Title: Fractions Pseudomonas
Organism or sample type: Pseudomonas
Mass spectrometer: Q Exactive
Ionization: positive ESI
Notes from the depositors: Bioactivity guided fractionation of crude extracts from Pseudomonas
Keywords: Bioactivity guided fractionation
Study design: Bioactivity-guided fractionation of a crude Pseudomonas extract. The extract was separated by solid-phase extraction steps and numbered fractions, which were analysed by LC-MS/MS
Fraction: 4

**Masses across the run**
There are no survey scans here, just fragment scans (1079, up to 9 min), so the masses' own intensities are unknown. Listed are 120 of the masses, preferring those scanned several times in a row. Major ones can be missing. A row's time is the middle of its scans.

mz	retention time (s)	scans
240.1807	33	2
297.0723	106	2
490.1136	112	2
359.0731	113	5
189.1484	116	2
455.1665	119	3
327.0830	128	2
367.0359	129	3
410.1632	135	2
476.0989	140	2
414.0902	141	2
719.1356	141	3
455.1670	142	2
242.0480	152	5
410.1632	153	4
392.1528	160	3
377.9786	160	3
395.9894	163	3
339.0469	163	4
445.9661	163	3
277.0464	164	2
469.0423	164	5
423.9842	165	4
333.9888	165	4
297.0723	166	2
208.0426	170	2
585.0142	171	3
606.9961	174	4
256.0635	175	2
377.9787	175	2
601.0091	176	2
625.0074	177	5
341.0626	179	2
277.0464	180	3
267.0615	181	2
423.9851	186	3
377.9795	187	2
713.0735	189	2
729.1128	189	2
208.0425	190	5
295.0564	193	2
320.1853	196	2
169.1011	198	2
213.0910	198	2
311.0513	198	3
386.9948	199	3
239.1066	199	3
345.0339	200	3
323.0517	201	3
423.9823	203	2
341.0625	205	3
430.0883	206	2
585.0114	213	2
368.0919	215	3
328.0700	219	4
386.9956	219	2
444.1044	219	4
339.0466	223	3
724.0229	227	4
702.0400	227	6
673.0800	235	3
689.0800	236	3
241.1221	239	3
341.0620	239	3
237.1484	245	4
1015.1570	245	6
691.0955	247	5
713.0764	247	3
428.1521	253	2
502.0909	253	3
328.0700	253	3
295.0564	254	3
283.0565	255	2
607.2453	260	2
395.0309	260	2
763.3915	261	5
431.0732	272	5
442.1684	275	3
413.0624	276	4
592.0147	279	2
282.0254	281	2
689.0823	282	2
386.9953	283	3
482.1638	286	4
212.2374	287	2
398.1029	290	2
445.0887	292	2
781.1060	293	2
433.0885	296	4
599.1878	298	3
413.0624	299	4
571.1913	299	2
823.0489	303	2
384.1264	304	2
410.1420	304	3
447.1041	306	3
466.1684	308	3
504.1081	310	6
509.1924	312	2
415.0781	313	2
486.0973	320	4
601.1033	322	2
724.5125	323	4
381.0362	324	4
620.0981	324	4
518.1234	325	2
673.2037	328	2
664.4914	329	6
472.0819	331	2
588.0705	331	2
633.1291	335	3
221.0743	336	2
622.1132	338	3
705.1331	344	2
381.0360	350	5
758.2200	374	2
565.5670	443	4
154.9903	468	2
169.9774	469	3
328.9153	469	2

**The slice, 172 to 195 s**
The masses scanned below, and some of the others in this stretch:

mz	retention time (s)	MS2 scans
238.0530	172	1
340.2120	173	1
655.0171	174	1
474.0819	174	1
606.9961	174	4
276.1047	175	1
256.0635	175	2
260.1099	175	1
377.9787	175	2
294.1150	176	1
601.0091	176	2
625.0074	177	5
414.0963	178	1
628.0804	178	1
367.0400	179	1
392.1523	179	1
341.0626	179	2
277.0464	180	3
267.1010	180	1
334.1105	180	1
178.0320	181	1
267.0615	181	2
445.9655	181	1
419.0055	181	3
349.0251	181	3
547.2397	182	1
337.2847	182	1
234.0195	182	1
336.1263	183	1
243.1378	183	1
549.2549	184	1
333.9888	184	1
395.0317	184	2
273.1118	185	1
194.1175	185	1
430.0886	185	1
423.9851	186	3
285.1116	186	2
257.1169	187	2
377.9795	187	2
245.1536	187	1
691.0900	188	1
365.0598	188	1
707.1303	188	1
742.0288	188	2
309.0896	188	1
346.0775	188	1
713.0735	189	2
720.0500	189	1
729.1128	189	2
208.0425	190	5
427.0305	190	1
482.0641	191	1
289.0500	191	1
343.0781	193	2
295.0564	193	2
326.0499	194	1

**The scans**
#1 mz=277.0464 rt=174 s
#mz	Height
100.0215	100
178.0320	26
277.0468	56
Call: Ion formula probably C13H13N2OS2+.
Assigned peaks: 100.0215: C4H6NS+; 178.0320: C9H8NOS+ (C4H5NS lost); 277.0468: C13H13N2OS2+ precursor

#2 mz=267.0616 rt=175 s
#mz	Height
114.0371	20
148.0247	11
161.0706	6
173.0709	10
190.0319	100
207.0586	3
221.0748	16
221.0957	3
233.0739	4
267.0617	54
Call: Ion C12H15N2OS2+, likely [M+H]+ of C12H14N2OS2; structure open.
Assigned peaks: 114.0371: C5H8NS+; 148.0247: C5H10NS2+; 161.0706: C9H9N2O+; 173.0709: C10H9N2O+ (C2H6S2 lost); 190.0319: C10H8NOS+ (C2H7NS lost); 221.0748: C11H13N2OS+ (CH2S lost); 267.0617: C12H15N2OS2+ precursor
Possible structures for C12H14N2OS2 [M+H]+ (probability): Oc1ccccc1C1=NC(C2NCCS2)CS1 (in silico), p=15%; none of these, p=85%

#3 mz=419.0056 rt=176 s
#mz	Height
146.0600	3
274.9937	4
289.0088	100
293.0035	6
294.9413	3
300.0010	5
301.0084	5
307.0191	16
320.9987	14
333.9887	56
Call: Likely iron adduct ion: FeC17H15O9+.

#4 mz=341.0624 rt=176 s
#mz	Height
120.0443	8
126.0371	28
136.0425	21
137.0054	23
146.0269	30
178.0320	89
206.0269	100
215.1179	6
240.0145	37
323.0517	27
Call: Ion C14H17N2O4S2+, likely [M+H]+ of C14H16N2O4S2; structure open. Likely class: Carboxylic acids and derivatives.
Assigned peaks: 120.0443: C7H6NO+; 126.0371: C6H8NS+; 136.0425: C4H10NO2S+; 137.0054: C7H5OS+; 146.0269: C5H8NO2S+; 178.0320: C9H8NOS+; 206.0269: C10H8NO2S+; 215.1179: C13H15N2O+; 240.0145: C10H10NO2S2+; 323.0517: C14H15N2O3S2+ (H2O lost)

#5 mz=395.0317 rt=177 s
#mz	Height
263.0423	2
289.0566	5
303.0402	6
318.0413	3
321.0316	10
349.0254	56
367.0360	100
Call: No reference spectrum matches. Ranked ion formulas (unconfirmed): C13H16ClN2O8S+, score 0.13. Precursor loses CO to 367.0360, CH2O2 to 349.0254, C2H2O3 to 321.0316.

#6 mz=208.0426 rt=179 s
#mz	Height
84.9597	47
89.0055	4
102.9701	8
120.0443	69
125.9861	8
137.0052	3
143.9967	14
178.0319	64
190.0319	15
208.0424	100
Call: Ion C10H10NO2S+, likely [M+H]+ of C10H9NO2S; structure open.
Assigned peaks: 89.0055: C3H5OS+; 120.0443: C7H6NO+ (C3H4OS lost); 178.0319: C9H8NOS+ (CH2O lost); 190.0319: C10H8NOS+ (H2O lost); 208.0424: C10H10NO2S+ precursor
Possible structures for C10H9NO2S [M+H]+ (probability): 2-(2-hydroxyphenyl)-4,5-dihydro-1,3-thiazole-4-carbaldehyde, O=CC1CSC(c2ccccc2O)=N1, p=15%; 2-[5-(hydroxymethyl)-1,3-thiazol-2-yl]phenol, OCc1cnc(-c2ccccc2O)s1, p=7%; none of these, p=78%

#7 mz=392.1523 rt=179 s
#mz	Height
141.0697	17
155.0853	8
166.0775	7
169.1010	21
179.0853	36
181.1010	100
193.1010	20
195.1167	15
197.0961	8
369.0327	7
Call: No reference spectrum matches. Ranked ion formulas (unconfirmed): C20H26NO5S+, score 0.74; C23H23ClN3O+, score 0.12. If right, neutral C20H25NO5S, [M+H]+. If C20H26NO5S+: fragment formulas: 197.0961 C14H13O+, 195.1167 C15H15+, 193.1010 C15H13+, 181.1010 C14H13+, 179.0853 C14H11+, 169.1010 C13H13+, 155.0853 C12H11+, 141.0697 C11H9+.

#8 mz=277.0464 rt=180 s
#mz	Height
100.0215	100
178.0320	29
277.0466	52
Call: Ion formula probably C13H13N2OS2+.
Assigned peaks: 100.0215: C4H6NS+; 178.0320: C9H8NOS+ (C4H5NS lost); 277.0466: C13H13N2OS2+ precursor

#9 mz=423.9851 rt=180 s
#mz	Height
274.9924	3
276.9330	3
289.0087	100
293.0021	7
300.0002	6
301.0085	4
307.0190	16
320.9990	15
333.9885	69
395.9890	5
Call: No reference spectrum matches. Ranked ion formulas (unconfirmed): C17H15BrNO5S+, score 0.13.

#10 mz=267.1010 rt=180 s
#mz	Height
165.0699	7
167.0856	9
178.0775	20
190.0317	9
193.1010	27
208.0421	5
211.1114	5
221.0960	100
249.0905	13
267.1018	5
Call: Composition C17H15O3+; not identified further.
Assigned peaks: 165.0699: C13H9+; 167.0856: C13H11+; 178.0775: C14H10+•; 193.1010: C15H13+ (C2H2O3 lost); 211.1114: C15H15O+ (C2O2 lost); 221.0960: C16H13O+ (CH2O2 lost); 249.0905: C17H13O2+ (H2O lost); 267.1018: C17H15O3+ precursor

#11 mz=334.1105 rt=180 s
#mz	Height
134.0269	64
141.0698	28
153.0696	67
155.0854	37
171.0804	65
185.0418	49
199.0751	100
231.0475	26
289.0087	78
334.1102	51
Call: Ion C17H20NO4S+, likely [M+H]+ of C17H19NO4S; structure open.
Assigned peaks: 134.0269: C4H8NO2S+; 141.0698: C11H9+; 153.0696: C12H9+; 155.0854: C12H11+; 171.0804: C12H11O+; 185.0418: C12H9S+; 199.0751: C13H11O2+; 231.0475: C13H11O2S+; 334.1102: C17H20NO4S+ precursor
Possible structures for C17H19NO4S [M+H]+ (probability): CC1Oc2ccccc2C=C1C=CC(=O)NC1CCS(=O)(=O)C1, p=19%; Cc1oc(-c2ccccc2)c(C(=O)NC2CCS(=O)(=O)C2)c1C, p=4%; none of these, p=77%

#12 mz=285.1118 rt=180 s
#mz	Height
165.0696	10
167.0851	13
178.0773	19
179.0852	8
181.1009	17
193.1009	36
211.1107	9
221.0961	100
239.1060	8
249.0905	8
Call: Ion C17H17O4+, likely [M+H]+ of C17H16O4; structure open.
Assigned peaks: 165.0696: C13H9+; 167.0851: C13H11+; 178.0773: C14H10+•; 179.0852: C14H11+; 181.1009: C14H13+; 193.1009: C15H13+ (C2H4O4 lost); 211.1107: C15H15O+ (C2H2O3 lost); 221.0961: C16H13O+ (CH2O2 + H2O lost); 239.1060: C16H15O2+ (CH2O2 lost); 249.0905: C17H13O2+ (2 H2O lost)

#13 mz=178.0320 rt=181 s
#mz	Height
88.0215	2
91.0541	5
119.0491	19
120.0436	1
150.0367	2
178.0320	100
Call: Ion formula probably C9H8NOS+.
Assigned peaks: 91.0541: C7H7+ (C2HNOS lost); 119.0491: C8H7O+ (CHNS lost); 120.0436: C7H6NO+ (C2H2S lost); 150.0367: C8H8NS+ (CO lost); 178.0320: C9H8NOS+ precursor

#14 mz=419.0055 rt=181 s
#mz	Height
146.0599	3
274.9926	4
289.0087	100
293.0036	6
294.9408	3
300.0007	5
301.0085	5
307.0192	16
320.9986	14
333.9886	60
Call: Likely iron adduct ion: FeC17H15O9+.

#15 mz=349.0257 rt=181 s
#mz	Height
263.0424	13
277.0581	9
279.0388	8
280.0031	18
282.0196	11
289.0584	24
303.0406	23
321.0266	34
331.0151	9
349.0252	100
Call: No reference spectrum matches. No confident formula. Precursor loses H2O to 331.0151.

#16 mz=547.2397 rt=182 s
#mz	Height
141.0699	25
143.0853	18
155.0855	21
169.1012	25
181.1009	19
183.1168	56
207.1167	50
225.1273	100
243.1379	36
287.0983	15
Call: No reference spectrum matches. Ranked ion formulas (unconfirmed): C25H39O13+, score 0.61. If right, neutral C25H38O13, [M+H]+. If C25H39O13+: fragment formulas: 287.0983 C9H19O10+, 243.1379 C16H19O2+, 225.1273 C16H17O+, 207.1167 C16H15+, 183.1168 C14H15+, 181.1009 C14H13+, 169.1012 C13H13+, 155.0855 C12H11+, 143.0853 C11H11+, 141.0699 C11H9+.

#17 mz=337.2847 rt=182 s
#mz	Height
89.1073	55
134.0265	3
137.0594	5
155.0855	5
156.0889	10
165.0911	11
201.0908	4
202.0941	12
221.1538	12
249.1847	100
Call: Ion C20H37N2O2+, likely [M+H]+ of C20H36N2O2; structure open.
Assigned peaks: 89.1073: C4H13N2+; 137.0594: C8H9O2+; 155.0855: C12H11+; 165.0911: C10H13O2+; 221.1538: C14H21O2+; 249.1847: C16H25O2+ (C4H12N2 lost)

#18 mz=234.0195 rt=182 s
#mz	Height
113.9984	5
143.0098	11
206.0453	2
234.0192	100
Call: Ion formula probably C9H9NNaO3S+.
Assigned peaks: 113.9984: C2H5NNaOS+; 143.0098: C7H4NaO2+ (C2H5NOS lost); 234.0192: C9H9NNaO3S+ precursor

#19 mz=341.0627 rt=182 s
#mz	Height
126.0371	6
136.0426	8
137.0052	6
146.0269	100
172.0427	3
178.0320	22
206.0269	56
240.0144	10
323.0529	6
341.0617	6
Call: Ion formula probably C14H17N2O4S2+.
Assigned peaks: 126.0371: C6H8NS+; 136.0426: C4H10NO2S+; 137.0052: C7H5OS+; 146.0269: C5H8NO2S+; 178.0320: C9H8NOS+; 206.0269: C10H8NO2S+; 240.0144: C10H10NO2S2+; 323.0529: C14H15N2O3S2+ (H2O lost); 341.0617: C14H17N2O4S2+ precursor

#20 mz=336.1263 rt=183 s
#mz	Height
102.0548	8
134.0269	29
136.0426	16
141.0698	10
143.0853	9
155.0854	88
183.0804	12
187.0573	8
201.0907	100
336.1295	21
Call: Composition C17H22NO4S+; not identified further. Likely class: Carboxylic acids and derivatives.
Assigned peaks: 102.0548: C4H8NO2+; 134.0269: C4H8NO2S+; 136.0426: C4H10NO2S+; 141.0698: C11H9+; 143.0853: C11H11+; 155.0854: C12H11+; 183.0804: C13H11O+; 187.0573: C12H11S+; 201.0907: C13H13O2+; 336.1295: C17H22NO4S+ precursor

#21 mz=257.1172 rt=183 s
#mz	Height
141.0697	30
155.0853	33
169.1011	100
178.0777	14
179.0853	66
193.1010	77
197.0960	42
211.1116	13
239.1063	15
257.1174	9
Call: Composition C16H17O3+; not identified further.
Assigned peaks: 141.0697: C11H9+; 155.0853: C12H11+; 169.1011: C13H13+ (C3H4O3 lost); 178.0777: C14H10+•; 179.0853: C14H11+ (C2H6O3 lost); 193.1010: C15H13+ (CH2O2 + H2O lost); 197.0960: C14H13O+ (C2H4O2 lost); 211.1116: C15H15O+ (CH2O2 lost); 239.1063: C16H15O2+ (H2O lost); 257.1174: C16H17O3+ precursor
Possible structures (probability): 2-(6-oxo-7,8,9,10-tetrahydrophenanthren-8a-yl)acetic acid, O=C(O)CC12CCC(=O)C=C1c1ccccc1CC2 as [M+H]+, p=3%; 3-[1-(2-carboxyethyl)-4H-naphthalen-1-yl]propanoic acid, O=C(O)CCC1(CCC(=O)O)C=CCc2ccccc21 as [M+H-H2O]+, p=3%; 2-(4-methyl-1,2-dihydrobenzo[f]isochromen-4-yl)acetic acid, CC1(CC(=O)O)OCCc2c1ccc1ccccc21 as [M+H]+, p=3%; O=C(O)CC1CC2CCc3ccccc3C2=CC1=O as [M+H]+, p=3%; none of these, p=88%

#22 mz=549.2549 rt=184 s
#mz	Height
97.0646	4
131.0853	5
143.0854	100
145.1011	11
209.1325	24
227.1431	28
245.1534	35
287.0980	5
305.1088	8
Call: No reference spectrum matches. Ranked ion formulas (unconfirmed): C25H41O13+, score 0.87; C26H37N4O9+, score 0.08. If right, neutral C25H40O13, [M+H]+. If C25H41O13+: fragment formulas: 305.1088 C9H21O11+, 287.0980 C9H19O10+, 245.1534 C16H21O2+, 227.1431 C16H19O+, 209.1325 C16H17+, 145.1011 C11H13+, 143.0854 C11H11+, 131.0853 C10H11+.

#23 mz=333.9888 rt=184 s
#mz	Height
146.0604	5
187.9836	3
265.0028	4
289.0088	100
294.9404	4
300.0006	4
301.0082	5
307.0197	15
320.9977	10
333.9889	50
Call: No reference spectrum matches. Ranked ion formulas (unconfirmed): C15H13BrNOS+, score 0.36.

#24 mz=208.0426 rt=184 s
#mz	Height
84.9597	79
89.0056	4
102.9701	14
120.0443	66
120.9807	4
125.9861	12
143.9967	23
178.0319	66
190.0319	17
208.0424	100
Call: Ion C10H10NO2S+, likely [M+H]+ of C10H9NO2S; structure open.
Assigned peaks: 89.0056: C3H5OS+; 120.0443: C7H6NO+ (C3H4OS lost); 178.0319: C9H8NOS+ (CH2O lost); 190.0319: C10H8NOS+ (H2O lost); 208.0424: C10H10NO2S+ precursor
Possible structures for C10H9NO2S [M+H]+ (probability): 2-(2-hydroxyphenyl)-4,5-dihydro-1,3-thiazole-4-carbaldehyde, O=CC1CSC(c2ccccc2O)=N1, p=7%; 2-[5-(hydroxymethyl)-1,3-thiazol-2-yl]phenol, OCc1cnc(-c2ccccc2O)s1, p=7%; none of these, p=86%

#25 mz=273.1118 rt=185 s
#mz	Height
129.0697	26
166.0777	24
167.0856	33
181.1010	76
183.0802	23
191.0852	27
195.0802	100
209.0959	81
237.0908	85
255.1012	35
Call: Ion C16H17O4+, likely [M+H]+ of C16H16O4; structure open.
Assigned peaks: 129.0697: C10H9+; 166.0777: C13H10+•; 167.0856: C13H11+; 181.1010: C14H13+ (C2H4O4 lost); 183.0802: C13H11O+ (C3H6O3 lost); 191.0852: C15H11+; 195.0802: C14H11O+ (C2H6O3 lost); 209.0959: C15H13O+ (CH2O2 + H2O lost); 237.0908: C16H13O2+ (2 H2O lost); 255.1012: C16H15O3+ (H2O lost)

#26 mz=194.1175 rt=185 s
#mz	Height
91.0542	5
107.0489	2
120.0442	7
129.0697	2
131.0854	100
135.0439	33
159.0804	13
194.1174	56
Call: Composition C11H16NO2+; not identified further. Likely class: Tetrahydroisoquinolines.
Assigned peaks: 91.0542: C7H7+; 120.0442: C7H6NO+ (C4H10O lost); 131.0854: C10H11+ (CH5NO2 lost); 135.0439: C8H7O2+ (C3H9N lost); 159.0804: C11H11O+ (H2O + NH3 lost); 194.1174: C11H16NO2+ precursor

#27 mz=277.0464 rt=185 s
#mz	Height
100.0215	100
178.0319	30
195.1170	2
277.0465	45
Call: Ion formula probably C13H13N2OS2+.
Assigned peaks: 100.0215: C4H6NS+; 178.0319: C9H8NOS+ (C4H5NS lost); 277.0465: C13H13N2OS2+ precursor

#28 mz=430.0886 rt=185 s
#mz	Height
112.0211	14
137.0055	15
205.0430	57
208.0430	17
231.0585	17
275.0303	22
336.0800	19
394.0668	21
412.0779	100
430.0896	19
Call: Ion C20H20N3O4S2+, likely [M+H]+ of C20H19N3O4S2; structure open.
Assigned peaks: 112.0211: C5H6NS+; 137.0055: C7H5OS+; 205.0430: C10H9N2OS+; 208.0430: C10H10NO2S+; 231.0585: C12H11N2OS+; 275.0303: C13H11N2OS2+; 336.0800: C18H14N3O2S+ (C2H6O2S lost); 394.0668: C20H16N3O2S2+ (2 H2O lost); 412.0779: C20H18N3O3S2+ (H2O lost); 430.0896: C20H20N3O4S2+ precursor

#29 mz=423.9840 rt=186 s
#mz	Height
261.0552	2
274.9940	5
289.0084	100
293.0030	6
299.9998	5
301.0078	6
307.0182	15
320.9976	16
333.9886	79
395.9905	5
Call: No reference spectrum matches. Ranked ion formulas (unconfirmed): C11H11N3O11PS+, score 0.12.

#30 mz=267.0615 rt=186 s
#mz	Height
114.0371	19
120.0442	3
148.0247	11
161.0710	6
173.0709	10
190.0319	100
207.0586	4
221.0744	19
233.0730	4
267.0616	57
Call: Ion C12H15N2OS2+, likely [M+H]+ of C12H14N2OS2; structure open.
Assigned peaks: 114.0371: C5H8NS+; 148.0247: C5H10NS2+; 161.0710: C9H9N2O+; 173.0709: C10H9N2O+ (C2H6S2 lost); 190.0319: C10H8NOS+ (C2H7NS lost); 221.0744: C11H13N2OS+ (CH2S lost); 267.0616: C12H15N2OS2+ precursor
Possible structures for C12H14N2OS2 [M+H]+ (probability): Oc1ccccc1C1=NC(C2NCCS2)CS1 (in silico), p=15%; none of these, p=85%

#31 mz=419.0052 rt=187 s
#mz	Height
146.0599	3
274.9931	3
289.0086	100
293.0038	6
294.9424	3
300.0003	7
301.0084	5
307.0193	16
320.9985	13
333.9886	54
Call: Likely iron adduct ion: FeC17H15O9+.

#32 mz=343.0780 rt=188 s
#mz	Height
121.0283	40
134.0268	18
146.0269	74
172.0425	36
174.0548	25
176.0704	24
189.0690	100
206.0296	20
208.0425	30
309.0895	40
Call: Ion C14H19N2O4S2+, likely [M+H]+ of C14H18N2O4S2; structure open.
Assigned peaks: 121.0283: C7H5O2+; 134.0268: C4H8NO2S+; 146.0269: C5H8NO2S+; 172.0425: C7H10NO2S+; 174.0548: C10H8NO2+; 176.0704: C10H10NO2+; 189.0690: C7H13N2O2S+; 206.0296: C7H12NO2S2+; 208.0425: C10H10NO2S+; 309.0895: C14H17N2O4S+ (H2S lost)

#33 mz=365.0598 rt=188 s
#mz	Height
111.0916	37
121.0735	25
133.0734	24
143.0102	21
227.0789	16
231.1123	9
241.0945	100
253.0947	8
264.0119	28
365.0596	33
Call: Comes out with scan 32, and the two masses fit one molecule, C14H18N2O4S2, as [M+H]+ there and [M+Na]+ here. That would make the ion C14H18N2NaO4S2+.
Assigned peaks: 111.0916: C6H11N2+; 121.0735: C5H10N2Na+; 133.0734: C6H10N2Na+; 143.0102: C7H4NaO2+; 227.0789: C11H12N2NaO2+; 231.1123: C13H15N2O2+; 241.0945: C12H14N2NaO2+; 253.0947: C13H14N2NaO2+; 264.0119: C10H11NNaO2S2+; 365.0596: C14H18N2NaO4S2+ precursor

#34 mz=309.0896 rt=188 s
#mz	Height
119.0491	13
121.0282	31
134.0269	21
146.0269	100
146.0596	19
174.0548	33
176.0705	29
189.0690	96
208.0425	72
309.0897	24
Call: Likely calcium adduct ion: CaC14H18N2O2Na+.

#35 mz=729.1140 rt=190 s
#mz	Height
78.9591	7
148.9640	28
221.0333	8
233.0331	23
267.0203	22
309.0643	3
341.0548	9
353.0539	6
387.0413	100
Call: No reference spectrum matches. Ranked ion formulas (unconfirmed): C33H31O15P2+, score 0.09.

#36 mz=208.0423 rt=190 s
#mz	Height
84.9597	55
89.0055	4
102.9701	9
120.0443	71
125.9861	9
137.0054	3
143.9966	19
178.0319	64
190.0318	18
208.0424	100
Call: Ion C10H10NO2S+, likely [M+H]+ of C10H9NO2S; structure open.
Assigned peaks: 89.0055: C3H5OS+; 120.0443: C7H6NO+ (C3H4OS lost); 137.0054: C7H5OS+ (C3H5NO lost); 178.0319: C9H8NOS+ (CH2O lost); 190.0318: C10H8NOS+ (H2O lost); 208.0424: C10H10NO2S+ precursor
Possible structures for C10H9NO2S [M+H]+ (probability): 2-(2-hydroxyphenyl)-4,5-dihydro-1,3-thiazole-4-carbaldehyde, O=CC1CSC(c2ccccc2O)=N1, p=15%; 2-[5-(hydroxymethyl)-1,3-thiazol-2-yl]phenol, OCc1cnc(-c2ccccc2O)s1, p=7%; none of these, p=78%

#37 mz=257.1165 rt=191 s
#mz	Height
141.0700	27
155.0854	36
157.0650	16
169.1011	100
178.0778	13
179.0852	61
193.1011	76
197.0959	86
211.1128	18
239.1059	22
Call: Composition C16H17O3+; not identified further.
Assigned peaks: 141.0700: C11H9+; 155.0854: C12H11+; 157.0650: C11H9O+; 169.1011: C13H13+ (C3H4O3 lost); 178.0778: C14H10+•; 179.0852: C14H11+ (C2H6O3 lost); 193.1011: C15H13+ (CH2O2 + H2O lost); 197.0959: C14H13O+ (C2H4O2 lost); 239.1059: C16H15O2+ (H2O lost)
Possible structures (probability): 2-(6-oxo-7,8,9,10-tetrahydrophenanthren-8a-yl)acetic acid, O=C(O)CC12CCC(=O)C=C1c1ccccc1CC2 as [M+H]+, p=3%; 3-[1-(2-carboxyethyl)-4H-naphthalen-1-yl]propanoic acid, O=C(O)CCC1(CCC(=O)O)C=CCc2ccccc21 as [M+H-H2O]+, p=3%; 2-(4-methyl-1,2-dihydrobenzo[f]isochromen-4-yl)acetic acid, CC1(CC(=O)O)OCCc2c1ccc1ccccc21 as [M+H]+, p=3%; O=C(O)CC1CC2CCc3ccccc3C2=CC1=O as [M+H]+, p=3%; none of these, p=88%

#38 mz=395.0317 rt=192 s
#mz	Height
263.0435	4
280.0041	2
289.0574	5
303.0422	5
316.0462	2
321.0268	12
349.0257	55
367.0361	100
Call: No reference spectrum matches. Ranked ion formulas (unconfirmed): C13H16ClN2O8S+, score 0.15; C11H15N4O8S2+, score 0.11. Precursor loses CO to 367.0361, CH2O2 to 349.0257.

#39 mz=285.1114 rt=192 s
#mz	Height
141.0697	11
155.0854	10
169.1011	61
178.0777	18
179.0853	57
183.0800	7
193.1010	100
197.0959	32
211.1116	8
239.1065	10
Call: Ion C17H17O4+, likely [M+H]+ of C17H16O4; structure open.
Assigned peaks: 141.0697: C11H9+; 155.0854: C12H11+; 169.1011: C13H13+; 178.0777: C14H10+•; 179.0853: C14H11+; 183.0800: C13H11O+; 193.1010: C15H13+ (C2H4O4 lost); 197.0959: C14H13O+ (C3H4O3 lost); 211.1116: C15H15O+ (C2H2O3 lost); 239.1065: C16H15O2+ (CH2O2 lost)
Possible structures for C17H16O4 [M+H]+ (probability): 4-(6,7,8,9-tetrahydrodibenzofuran-1-yl)oxane-2,6-dione, O=C1CC(c2cccc3oc4c(c23)CCCC4)CC(=O)O1, p=19%; CC12CCC(=O)C(CCC(=O)O)=C1c1ccccc1C2=O, p=7%; 4-(6,7,8,9-tetrahydrodibenzofuran-2-yl)oxane-2,6-dione, O=C1CC(c2ccc3oc4c(c3c2)CCCC4)CC(=O)O1, p=4%; CC12CC(O)CC3(C)C1=C(C(=O)OC2=O)c1ccccc13 (in silico), p=3%; none of these, p=67%

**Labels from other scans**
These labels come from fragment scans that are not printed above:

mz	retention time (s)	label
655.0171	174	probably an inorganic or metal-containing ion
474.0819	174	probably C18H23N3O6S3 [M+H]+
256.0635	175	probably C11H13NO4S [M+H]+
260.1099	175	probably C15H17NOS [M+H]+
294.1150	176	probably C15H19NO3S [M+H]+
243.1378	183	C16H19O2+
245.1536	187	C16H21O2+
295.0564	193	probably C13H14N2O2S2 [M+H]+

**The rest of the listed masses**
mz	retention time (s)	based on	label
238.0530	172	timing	probably [M+H-H2O]+ of the molecule that gives 256.0635 (C11H13NO4S)
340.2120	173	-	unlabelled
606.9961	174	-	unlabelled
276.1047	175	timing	probably [M+H-H2O]+ of the molecule that gives 294.1150 (C15H19NO3S)
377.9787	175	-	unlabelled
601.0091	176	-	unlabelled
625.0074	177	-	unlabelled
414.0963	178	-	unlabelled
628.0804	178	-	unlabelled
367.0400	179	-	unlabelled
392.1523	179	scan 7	unlabelled
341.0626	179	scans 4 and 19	probably C14H16N2O4S2 [M+H]+
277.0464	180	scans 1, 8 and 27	tentatively C13H13N2OS2+
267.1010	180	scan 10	C17H15O3+
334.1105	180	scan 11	probably C17H19NO4S [M+H]+
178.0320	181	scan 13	tentatively C9H8NOS+
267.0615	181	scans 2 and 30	probably C12H14N2OS2 [M+H]+
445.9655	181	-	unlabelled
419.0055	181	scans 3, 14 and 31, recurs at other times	probably an iron adduct ion (perhaps background, or a peak's tail)
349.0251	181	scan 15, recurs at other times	unlabelled (perhaps background, or a peak's tail)
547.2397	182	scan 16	unlabelled
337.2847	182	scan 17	probably C20H36N2O2 [M+H]+
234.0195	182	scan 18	tentatively C9H9NNaO3S+
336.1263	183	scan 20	C17H22NO4S+
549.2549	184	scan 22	unlabelled
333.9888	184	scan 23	unlabelled
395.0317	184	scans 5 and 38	unlabelled
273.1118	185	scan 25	probably C16H16O4 [M+H]+
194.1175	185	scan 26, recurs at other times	C11H16NO2+ (perhaps background, or a peak's tail)
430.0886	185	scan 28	probably C20H19N3O4S2 [M+H]+
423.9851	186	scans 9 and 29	unlabelled
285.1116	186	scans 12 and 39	probably C17H16O4 [M+H]+
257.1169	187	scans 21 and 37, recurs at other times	C16H17O3+ (perhaps background, or a peak's tail)
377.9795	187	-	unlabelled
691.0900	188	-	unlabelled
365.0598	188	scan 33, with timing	probably [M+Na]+ of the molecule that gives 343.0781 (C14H18N2O4S2)
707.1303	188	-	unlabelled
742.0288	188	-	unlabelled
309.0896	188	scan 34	probably a calcium adduct ion
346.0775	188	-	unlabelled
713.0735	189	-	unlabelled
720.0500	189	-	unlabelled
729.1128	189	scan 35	unlabelled
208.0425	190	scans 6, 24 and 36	probably C10H9NO2S [M+H]+
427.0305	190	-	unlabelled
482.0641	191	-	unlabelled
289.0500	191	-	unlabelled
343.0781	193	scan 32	probably C14H18N2O4S2 [M+H]+
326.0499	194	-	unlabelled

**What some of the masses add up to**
- At 175 s, 2 masses probably come from one molecule, C11H13NO4S: 256.0635 [M+H]+ and 238.0530 [M+H-H2O]+.
- At 176 s, 2 masses probably come from one molecule, C15H19NO3S: 294.1150 [M+H]+ and 276.1047 [M+H-H2O]+.
- At 193 s, 2 masses probably come from one molecule, C14H18N2O4S2: 343.0781 [M+H]+ and 365.0598 [M+Na]+.